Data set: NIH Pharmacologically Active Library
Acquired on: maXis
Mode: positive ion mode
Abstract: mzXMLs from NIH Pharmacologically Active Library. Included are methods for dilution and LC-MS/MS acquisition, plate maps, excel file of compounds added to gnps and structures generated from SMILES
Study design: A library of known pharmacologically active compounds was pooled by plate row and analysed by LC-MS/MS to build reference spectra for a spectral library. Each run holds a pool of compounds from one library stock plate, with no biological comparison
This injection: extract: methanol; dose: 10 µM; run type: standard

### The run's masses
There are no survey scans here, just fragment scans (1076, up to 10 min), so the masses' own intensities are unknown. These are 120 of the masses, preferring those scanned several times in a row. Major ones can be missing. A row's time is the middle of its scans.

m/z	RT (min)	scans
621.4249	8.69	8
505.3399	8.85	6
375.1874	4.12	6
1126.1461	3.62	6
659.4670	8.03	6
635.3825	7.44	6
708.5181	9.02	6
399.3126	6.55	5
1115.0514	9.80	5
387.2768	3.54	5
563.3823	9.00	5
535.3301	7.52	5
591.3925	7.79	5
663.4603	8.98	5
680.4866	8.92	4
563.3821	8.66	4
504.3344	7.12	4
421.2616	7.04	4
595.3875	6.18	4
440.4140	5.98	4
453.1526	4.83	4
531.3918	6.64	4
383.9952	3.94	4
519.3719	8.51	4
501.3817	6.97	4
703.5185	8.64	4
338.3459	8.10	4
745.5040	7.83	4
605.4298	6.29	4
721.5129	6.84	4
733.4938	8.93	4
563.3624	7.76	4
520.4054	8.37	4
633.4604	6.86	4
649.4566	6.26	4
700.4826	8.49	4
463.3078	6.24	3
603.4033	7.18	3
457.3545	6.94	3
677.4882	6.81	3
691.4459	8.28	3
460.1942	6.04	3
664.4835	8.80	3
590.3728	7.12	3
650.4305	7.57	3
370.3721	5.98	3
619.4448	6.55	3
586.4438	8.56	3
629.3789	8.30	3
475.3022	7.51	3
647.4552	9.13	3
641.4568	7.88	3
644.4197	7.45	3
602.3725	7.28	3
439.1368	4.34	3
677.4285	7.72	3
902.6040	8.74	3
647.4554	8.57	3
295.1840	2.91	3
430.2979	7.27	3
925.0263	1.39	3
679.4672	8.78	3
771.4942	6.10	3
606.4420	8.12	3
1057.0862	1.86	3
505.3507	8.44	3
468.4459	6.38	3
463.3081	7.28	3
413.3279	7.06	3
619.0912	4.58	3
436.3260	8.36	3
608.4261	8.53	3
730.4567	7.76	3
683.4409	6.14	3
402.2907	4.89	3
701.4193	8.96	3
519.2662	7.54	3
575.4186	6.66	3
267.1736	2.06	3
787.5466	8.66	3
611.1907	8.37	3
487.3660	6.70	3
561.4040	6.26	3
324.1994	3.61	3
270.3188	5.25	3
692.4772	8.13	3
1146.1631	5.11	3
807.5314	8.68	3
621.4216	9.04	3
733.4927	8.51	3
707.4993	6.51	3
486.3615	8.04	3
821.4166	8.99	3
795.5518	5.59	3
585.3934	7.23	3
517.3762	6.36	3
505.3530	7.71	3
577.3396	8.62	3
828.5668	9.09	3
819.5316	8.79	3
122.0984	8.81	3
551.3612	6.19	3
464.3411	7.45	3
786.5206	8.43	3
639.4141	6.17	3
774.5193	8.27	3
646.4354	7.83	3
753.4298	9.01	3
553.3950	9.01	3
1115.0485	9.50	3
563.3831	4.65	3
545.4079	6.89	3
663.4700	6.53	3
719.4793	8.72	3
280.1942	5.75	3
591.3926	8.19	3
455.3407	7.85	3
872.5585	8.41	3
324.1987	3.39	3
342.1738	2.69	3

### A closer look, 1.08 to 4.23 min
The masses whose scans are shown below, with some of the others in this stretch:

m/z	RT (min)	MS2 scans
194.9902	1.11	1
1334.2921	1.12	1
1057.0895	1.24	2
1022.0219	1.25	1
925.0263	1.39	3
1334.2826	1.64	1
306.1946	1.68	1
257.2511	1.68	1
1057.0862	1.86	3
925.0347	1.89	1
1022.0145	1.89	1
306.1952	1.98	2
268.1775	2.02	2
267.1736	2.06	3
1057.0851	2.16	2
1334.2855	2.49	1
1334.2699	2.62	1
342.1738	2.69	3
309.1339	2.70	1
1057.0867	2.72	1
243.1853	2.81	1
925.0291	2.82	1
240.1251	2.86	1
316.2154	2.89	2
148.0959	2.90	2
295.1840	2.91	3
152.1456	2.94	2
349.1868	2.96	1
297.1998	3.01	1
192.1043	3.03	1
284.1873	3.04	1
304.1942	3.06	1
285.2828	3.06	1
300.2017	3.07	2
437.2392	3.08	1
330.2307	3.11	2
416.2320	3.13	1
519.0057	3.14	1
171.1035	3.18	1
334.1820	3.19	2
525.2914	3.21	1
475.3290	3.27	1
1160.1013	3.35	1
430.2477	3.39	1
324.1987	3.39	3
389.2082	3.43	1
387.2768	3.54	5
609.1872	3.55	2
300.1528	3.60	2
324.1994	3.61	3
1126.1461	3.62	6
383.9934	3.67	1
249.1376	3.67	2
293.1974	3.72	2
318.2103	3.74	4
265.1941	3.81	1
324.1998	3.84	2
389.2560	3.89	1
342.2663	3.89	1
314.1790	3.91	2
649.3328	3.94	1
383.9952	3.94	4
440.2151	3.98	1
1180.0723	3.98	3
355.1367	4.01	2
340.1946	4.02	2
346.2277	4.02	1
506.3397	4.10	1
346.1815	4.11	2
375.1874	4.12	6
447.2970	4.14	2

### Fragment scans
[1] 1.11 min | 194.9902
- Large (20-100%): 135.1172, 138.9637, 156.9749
Best ion formula, uncertain: C6H4NaO6+. Confidence 0.60.
Possible structures for C6H4O6 [M+Na]+ (probability): Tetrahydroxyquinone, O=C1C(O)=C(O)C(=O)C(O)=C1O: 35%; not listed: 65%
Assigned peaks: 138.9637 C3NaO5+ (C3H4O lost)

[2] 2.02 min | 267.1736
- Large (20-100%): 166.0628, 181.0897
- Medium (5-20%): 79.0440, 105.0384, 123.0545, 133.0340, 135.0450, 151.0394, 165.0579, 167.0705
Tentatively Trimetazidine, COc1ccc(CN2CCNCC2)c(OC)c1OC or a related isomer (C14H22N2O3, [M+H]+). A better scan would help confirm this. Confidence 0.69.
Possible structures for C14H22N2O3 [M+H]+ (probability): Trimetazidine, COc1ccc(CN2CCNCC2)c(OC)c1OC: 35%; not listed: 65%
Assigned peaks: 123.0545 C6H7N2O+; 135.0450 C8H7O2+; 151.0394 C8H7O3+; 167.0705 C9H11O3+

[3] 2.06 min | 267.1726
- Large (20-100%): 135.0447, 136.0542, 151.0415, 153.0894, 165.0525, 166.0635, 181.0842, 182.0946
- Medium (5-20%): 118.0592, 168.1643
[M+H]+ of C14H22N2O3; probably Trimetazidine, COc1ccc(CN2CCNCC2)c(OC)c1OC or a near isomer. A better scan would help confirm this. Confidence 0.74.
Possible structures for C14H22N2O3 [M+H]+ (probability): Trimetazidine, COc1ccc(CN2CCNCC2)c(OC)c1OC: 40%; 1-[(3,4,5-trimethoxyphenyl)methyl]piperazine, COc1cc(CN2CCNCC2)cc(OC)c1OC: 3%; not listed: 57%
Assigned peaks: 135.0447 C8H7O2+; 153.0894 C9H13O2+; 165.0525 C9H9O3+; 181.0842 C10H13O3+ (C4H10N2 lost); 182.0946 C13H12N+

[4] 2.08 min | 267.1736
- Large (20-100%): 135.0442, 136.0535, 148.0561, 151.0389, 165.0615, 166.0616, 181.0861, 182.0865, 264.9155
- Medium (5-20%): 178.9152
[M+H]+ of C14H22N2O3; best candidate, uncertain: Trimetazidine, COc1ccc(CN2CCNCC2)c(OC)c1OC. Some main peaks are unassigned, so the spectrum may be mixed.

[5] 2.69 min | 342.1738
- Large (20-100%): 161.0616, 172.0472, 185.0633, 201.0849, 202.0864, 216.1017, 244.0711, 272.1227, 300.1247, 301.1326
[M]+ of C20H24NO4; best candidate, uncertain: N-methylnaloxonium, C=CC[N+]1(C)CCC23c4c5ccc(O)c4OC2C(=O)CCC3(O)C1C5. Confidence 0.52.
Possible structures for C20H24NO4 [M]+ (probability): N-methylnaloxonium, C=CC[N+]1(C)CCC23c4c5ccc(O)c4OC2C(=O)CCC3(O)C1C5: 52%; not listed: 48%
Assigned peaks: 202.0864 C12H12NO2+; 216.1017 C13H14NO2+; 300.1247 C17H18NO4+ (C3H6 lost)

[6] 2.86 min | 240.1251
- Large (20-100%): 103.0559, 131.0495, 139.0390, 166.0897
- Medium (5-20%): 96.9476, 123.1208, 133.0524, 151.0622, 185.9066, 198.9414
Best ion formula, uncertain: C12H18NO4+. Some main peaks are unassigned, so the spectrum may be mixed.

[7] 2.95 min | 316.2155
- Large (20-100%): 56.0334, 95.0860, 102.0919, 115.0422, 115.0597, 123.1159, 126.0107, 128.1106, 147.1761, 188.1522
Best ion formula, uncertain: C16H30NO5+. A better scan would help confirm this.

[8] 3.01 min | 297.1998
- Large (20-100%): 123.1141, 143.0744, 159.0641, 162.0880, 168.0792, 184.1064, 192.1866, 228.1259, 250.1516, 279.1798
Best ion formula, uncertain: C19H25N2O+. A better scan would help confirm this. Some main peaks are unassigned, so the spectrum may be mixed.

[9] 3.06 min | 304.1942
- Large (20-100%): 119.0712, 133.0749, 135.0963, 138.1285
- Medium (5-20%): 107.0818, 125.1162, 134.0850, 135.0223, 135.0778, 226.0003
Best ion formula, uncertain: C18H26NO3+. A better scan would help confirm this.

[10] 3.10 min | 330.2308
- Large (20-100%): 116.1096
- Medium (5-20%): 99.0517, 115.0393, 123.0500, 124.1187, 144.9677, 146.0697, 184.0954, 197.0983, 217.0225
Best ion formula, uncertain: C17H32NO5+. A better scan would help confirm this. Some main peaks are unassigned, so the spectrum may be mixed.

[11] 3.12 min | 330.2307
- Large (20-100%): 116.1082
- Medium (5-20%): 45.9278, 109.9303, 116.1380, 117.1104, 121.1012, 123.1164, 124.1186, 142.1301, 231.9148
Best ion formula, uncertain: C17H32NO5+. A better scan would help confirm this.

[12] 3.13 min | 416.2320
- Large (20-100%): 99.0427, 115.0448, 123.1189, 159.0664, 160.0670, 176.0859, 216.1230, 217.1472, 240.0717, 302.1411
C20H34NO8+; most likely C20H33NO8 as [M+H]+. No structure assigned. A better scan would help confirm this. Confidence 0.81.
Possible structures for C20H33NO8 [M+H]+ (probability): COC(=O)CCC(=O)OCCN1C(C)(C)CC(OC(=O)CCC(=O)O)CC1(C)C (in silico): 14%; not listed: 86%
Assigned peaks: 99.0427 C5H7O2+; 159.0664 C7H11O4+; 216.1230 C10H18NO4+; 240.0717 C7H14NO8+; 302.1411 C17H20NO4+

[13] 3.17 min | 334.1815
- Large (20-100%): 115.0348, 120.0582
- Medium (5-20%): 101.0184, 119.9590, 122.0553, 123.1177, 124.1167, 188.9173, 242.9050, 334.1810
Best ion formula, uncertain: C20H25NNaO2+. This ion alone may not settle the call.

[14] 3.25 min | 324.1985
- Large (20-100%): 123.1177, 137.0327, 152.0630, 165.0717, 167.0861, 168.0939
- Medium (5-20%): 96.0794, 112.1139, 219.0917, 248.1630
C21H26NO2+; most likely C21H25NO2 as [M+H]+. No structure assigned. Confidence 0.80.
Possible structures for C21H25NO2 [M+H]+ (probability): piperidolate, CCN1CCCC(OC(=O)C(c2ccccc2)c2ccccc2)C1: 19%; not listed: 81%
Assigned peaks: 96.0794 C6H10N+; 123.1177 C9H15+; 167.0861 C13H11+; 248.1630 C15H22NO2+ (C6H4 lost)

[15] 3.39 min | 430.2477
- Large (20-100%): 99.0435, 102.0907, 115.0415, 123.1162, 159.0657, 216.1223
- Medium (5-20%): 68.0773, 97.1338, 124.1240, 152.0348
[M+H]+ of C21H35NO8; best candidate, uncertain: COC(=O)CCC(=O)OCCN1C(C)(C)CC(OC(=O)CCC(=O)OC)CC1(C)C. A better scan would help confirm this. Confidence 0.69.
Possible structures for C21H35NO8 [M+H]+ (probability): COC(=O)CCC(=O)OCCN1C(C)(C)CC(OC(=O)CCC(=O)OC)CC1(C)C: 69%; not listed: 31%
Assigned peaks: 99.0435 C5H7O2+; 102.0907 C5H12NO+; 123.1162 C9H15+; 152.0348 C7H6NO3+; 159.0657 C7H11O4+; 216.1223 C10H18NO4+

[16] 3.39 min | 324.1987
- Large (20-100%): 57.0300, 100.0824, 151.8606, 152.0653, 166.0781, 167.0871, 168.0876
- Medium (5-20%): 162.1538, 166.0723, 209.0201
C21H26NO2+; most likely C21H25NO2 as [M+H]+. No structure assigned. Some main peaks are unassigned, so the spectrum may be mixed.

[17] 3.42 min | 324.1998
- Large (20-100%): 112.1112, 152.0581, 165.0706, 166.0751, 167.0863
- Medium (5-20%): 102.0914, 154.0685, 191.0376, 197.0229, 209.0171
[M+H]+ of C21H25NO2; best candidate, uncertain: piperidolate, CCN1CCCC(OC(=O)C(c2ccccc2)c2ccccc2)C1. Some main peaks are unassigned, so the spectrum may be mixed.

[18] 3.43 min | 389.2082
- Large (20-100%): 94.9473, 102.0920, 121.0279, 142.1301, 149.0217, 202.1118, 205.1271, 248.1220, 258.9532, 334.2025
Composition C21H29N2O5+; not identified further. A better scan would help confirm this.

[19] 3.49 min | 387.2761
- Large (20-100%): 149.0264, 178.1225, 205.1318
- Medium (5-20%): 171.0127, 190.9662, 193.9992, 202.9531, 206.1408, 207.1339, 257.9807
Best ion formula, uncertain: C20H36N4NaO2+. A better scan would help confirm this. Confidence 0.76.
Assigned peaks: 178.1225 C11H16NO+; 207.1339 C11H20NaO2+

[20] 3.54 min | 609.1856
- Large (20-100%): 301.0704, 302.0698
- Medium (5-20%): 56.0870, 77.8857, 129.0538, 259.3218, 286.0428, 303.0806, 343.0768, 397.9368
Tentatively Diosmin, COc1ccc(-c2cc(=O)c3c(O)cc(OC4OC(COC5OC(C)C(O)C(O)C5O)C(O)C(O)C4O)cc3o2)cc1O or a related isomer (C28H32O15, [M+H]+). Confidence 0.58.
Assigned peaks: 129.0538 C6H9O3+; 301.0704 C16H13O6+; 343.0768 C18H15O7+

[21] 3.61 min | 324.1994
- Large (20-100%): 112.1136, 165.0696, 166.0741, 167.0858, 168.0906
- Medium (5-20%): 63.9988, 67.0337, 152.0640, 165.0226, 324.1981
C21H26NO2+; most likely C21H25NO2 as [M+H]+. No structure assigned. Confidence 0.76.
Assigned peaks: 112.1136 C7H14N+; 165.0696 C13H9+; 167.0858 C13H11+; 324.1981 C21H26NO2+ (precursor)

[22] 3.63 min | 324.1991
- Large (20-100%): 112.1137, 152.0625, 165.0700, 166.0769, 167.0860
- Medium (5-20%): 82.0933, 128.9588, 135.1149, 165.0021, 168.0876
Best ion formula, uncertain: C21H26NO2+. Confidence 0.80.
Assigned peaks: 135.1149 C10H15+; 165.0700 C13H9+; 167.0860 C13H11+

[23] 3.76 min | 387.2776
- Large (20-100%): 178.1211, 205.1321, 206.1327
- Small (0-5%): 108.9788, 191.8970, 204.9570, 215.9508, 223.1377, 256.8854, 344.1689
Best ion formula, uncertain: C20H36N4NaO2+. A better scan would help confirm this. Confidence 0.90.

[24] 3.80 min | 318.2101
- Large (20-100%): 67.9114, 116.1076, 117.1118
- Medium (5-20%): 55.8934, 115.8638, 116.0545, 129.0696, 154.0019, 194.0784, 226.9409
Best ion formula, uncertain: C19H28NO3+. A better scan would help confirm this. Some main peaks are unassigned, so the spectrum may be mixed.

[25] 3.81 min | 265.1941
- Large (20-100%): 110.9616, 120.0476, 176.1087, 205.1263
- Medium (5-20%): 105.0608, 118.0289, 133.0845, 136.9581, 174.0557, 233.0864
Best ion formula, uncertain: C15H25N2O2+. Some main peaks are unassigned, so the spectrum may be mixed.

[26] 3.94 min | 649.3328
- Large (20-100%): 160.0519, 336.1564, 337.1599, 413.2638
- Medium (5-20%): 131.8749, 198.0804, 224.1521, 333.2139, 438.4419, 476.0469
[2M+H]+ of C20H21FN2O; best candidate, uncertain: Citalopram, CN(C)CCCC1(c2ccc(F)cc2)OCc2cc(C#N)ccc21. This ion alone may not settle the call. Confidence 0.54.
Assigned peaks: 333.2139 C20H27F2N2+; 336.1564 C22H20F2N+

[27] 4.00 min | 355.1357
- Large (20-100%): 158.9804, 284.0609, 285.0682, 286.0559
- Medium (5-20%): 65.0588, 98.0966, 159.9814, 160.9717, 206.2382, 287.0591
C18H25Cl2N2O+; most likely C18H24Cl2N2O as [M+H]+. No structure assigned. Confidence 0.81. Likely class: Benzene and substituted derivatives.
Possible structures for C18H24Cl2N2O [M+H]+ (probability): O=C(Cc1ccc(Cl)c(Cl)c1)N1CCCCC1CN1CCCC1: 44%; CN(C(=O)c1ccc(Cl)c(Cl)c1)C1CCCCC1N1CCCC1: 6%; O=C(Cc1ccc(Cl)c(Cl)c1)NC1CCCCC1N1CCCC1: 3%; not listed: 47%
Assigned peaks: 98.0966 C6H12N+; 284.0609 C14H16Cl2NO+ (C4H9N lost)

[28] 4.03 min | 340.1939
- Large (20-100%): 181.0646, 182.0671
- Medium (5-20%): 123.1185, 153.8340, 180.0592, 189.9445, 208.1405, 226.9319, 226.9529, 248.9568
Best ion formula, uncertain: C21H26NO3+. Confidence 0.69. Likely class: Benzene and substituted derivatives. A better scan would help confirm this.
Assigned peaks: 181.0646 C13H9O+

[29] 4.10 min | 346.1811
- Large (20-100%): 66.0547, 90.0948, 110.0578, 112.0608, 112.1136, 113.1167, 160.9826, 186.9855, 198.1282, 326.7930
Best ion formula, uncertain: C21H25NNaO2+. This ion alone may not settle the call. Some main peaks are unassigned, so the spectrum may be mixed.

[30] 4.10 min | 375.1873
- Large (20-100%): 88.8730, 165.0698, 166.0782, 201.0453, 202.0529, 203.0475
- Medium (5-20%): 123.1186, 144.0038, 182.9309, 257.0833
[M+H]+ of C21H27ClN2O2; best candidate, uncertain: Hydroxyzine, OCCOCCN1CCN(C(c2ccccc2)c2ccc(Cl)cc2)CC1. Confidence 0.64.
Possible structures for C21H27ClN2O2 [M+H]+ (probability): Hydroxyzine, OCCOCCN1CCN(C(c2ccccc2)c2ccc(Cl)cc2)CC1: 64%; not listed: 36%
Assigned peaks: 165.0698 C13H9+; 257.0833 C15H14ClN2+

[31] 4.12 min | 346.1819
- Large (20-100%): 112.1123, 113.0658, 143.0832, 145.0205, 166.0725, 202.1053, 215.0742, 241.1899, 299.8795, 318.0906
Best ion formula, uncertain: C21H25NNaO2+. This ion alone may not settle the call. Some main peaks are unassigned, so the spectrum may be mixed.

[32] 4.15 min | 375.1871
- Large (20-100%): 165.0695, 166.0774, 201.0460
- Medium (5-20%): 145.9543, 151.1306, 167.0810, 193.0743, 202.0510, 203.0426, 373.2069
[M+H]+ of C21H27ClN2O2; best candidate, uncertain: Hydroxyzine, OCCOCCN1CCN(C(c2ccccc2)c2ccc(Cl)cc2)CC1. A better scan would help confirm this. Confidence 0.64.
Possible structures for C21H27ClN2O2 [M+H]+ (probability): Hydroxyzine, OCCOCCN1CCN(C(c2ccccc2)c2ccc(Cl)cc2)CC1: 64%; not listed: 36%
Assigned peaks: 165.0695 C13H9+

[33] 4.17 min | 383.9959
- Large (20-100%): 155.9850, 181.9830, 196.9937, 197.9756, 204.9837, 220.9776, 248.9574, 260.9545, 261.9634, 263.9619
[M+H]+ of C11H14ClN3O4S3, probably Althiazide, C=CCSCC1Nc2cc(Cl)c(S(N)(=O)=O)cc2S(=O)(=O)N1. Confidence 0.79.
Possible structures for C11H14ClN3O4S3 [M+H]+ (probability): Althiazide, C=CCSCC1Nc2cc(Cl)c(S(N)(=O)=O)cc2S(=O)(=O)N1: 79%; not listed: 21%
Assigned peaks: 260.9545 C8H6ClN2O2S2+; 261.9634 C8H8NO3S3+

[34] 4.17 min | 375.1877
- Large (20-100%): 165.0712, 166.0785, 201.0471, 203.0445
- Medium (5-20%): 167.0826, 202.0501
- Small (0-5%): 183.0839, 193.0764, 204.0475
[M+H]+ of C21H27ClN2O2; best candidate, uncertain: Hydroxyzine, OCCOCCN1CCN(C(c2ccccc2)c2ccc(Cl)cc2)CC1. A better scan would help confirm this. Confidence 0.64.
Possible structures for C21H27ClN2O2 [M+H]+ (probability): Hydroxyzine, OCCOCCN1CCN(C(c2ccccc2)c2ccc(Cl)cc2)CC1: 64%; not listed: 36%
Assigned peaks: 165.0712 C13H9+; 201.0471 C13H10Cl+

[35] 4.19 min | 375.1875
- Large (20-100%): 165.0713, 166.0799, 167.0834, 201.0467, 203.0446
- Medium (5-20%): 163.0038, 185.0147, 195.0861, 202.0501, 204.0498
Best ion formula, uncertain: C21H28ClN2O2+. A better scan would help confirm this.

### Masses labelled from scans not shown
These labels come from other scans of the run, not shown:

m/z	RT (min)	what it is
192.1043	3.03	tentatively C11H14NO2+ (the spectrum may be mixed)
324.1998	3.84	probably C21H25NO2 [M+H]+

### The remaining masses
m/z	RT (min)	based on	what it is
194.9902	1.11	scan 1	tentatively C6H4NaO6+
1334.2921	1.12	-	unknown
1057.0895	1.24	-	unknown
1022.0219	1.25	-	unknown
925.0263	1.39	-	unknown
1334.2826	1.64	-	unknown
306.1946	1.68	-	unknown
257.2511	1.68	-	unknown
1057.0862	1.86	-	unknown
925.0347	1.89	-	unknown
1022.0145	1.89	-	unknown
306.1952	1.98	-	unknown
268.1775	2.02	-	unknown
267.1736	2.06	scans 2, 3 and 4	likely Trimetazidine or an isomer, C14H22N2O3 [M+H]+
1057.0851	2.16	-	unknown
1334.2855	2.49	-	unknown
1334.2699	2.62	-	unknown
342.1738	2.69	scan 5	tentatively N-methylnaloxonium, C20H24NO4 [M]+
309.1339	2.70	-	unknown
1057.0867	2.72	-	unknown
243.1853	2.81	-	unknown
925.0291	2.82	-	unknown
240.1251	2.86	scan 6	tentatively C12H18NO4+ (the spectrum may be mixed)
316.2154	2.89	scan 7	tentatively C16H30NO5+
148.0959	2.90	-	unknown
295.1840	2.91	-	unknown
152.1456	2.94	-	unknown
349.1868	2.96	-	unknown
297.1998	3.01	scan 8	tentatively C19H25N2O+ (the spectrum may be mixed)
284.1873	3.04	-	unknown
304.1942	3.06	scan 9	tentatively C18H26NO3+
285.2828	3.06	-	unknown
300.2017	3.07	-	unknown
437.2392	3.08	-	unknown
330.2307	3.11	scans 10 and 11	tentatively C17H32NO5+ (the spectrum may be mixed)
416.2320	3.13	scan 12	probably C20H33NO8 [M+H]+
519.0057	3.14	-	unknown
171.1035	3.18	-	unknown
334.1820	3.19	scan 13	tentatively C20H25NNaO2+
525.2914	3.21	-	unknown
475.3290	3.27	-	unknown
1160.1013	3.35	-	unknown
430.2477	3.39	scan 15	tentatively COC(=O)CCC(=O)OCCN1C(C)(C)CC(OC(=O)CCC(=O)OC)CC1(C)C, C21H35NO8 [M+H]+, usually a lab contaminant
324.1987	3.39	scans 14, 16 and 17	tentatively piperidolate, C21H25NO2 [M+H]+ (the spectrum may be mixed)
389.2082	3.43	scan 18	probably C21H29N2O5+
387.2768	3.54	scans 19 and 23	tentatively C20H36N4NaO2+
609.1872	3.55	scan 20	tentatively Diosmin or an isomer, C28H32O15 [M+H]+
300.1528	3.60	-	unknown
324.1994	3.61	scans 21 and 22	probably C21H25NO2 [M+H]+
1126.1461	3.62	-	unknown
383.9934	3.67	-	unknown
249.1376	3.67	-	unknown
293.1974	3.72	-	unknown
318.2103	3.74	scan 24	tentatively C19H28NO3+ (the spectrum may be mixed)
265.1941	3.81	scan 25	tentatively C15H25N2O2+ (the spectrum may be mixed)
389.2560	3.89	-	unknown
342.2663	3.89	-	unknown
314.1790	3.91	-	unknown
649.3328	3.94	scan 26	tentatively Citalopram, C20H21FN2O [2M+H]+
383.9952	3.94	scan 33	likely Althiazide, C11H14ClN3O4S3 [M+H]+
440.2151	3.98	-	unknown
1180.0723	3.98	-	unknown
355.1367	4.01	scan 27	probably C18H24Cl2N2O [M+H]+
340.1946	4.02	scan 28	tentatively C21H26NO3+
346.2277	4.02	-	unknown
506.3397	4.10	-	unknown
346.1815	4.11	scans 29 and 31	tentatively C21H25NNaO2+ (the spectrum may be mixed)
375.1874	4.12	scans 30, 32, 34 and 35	tentatively Hydroxyzine, C21H27ClN2O2 [M+H]+
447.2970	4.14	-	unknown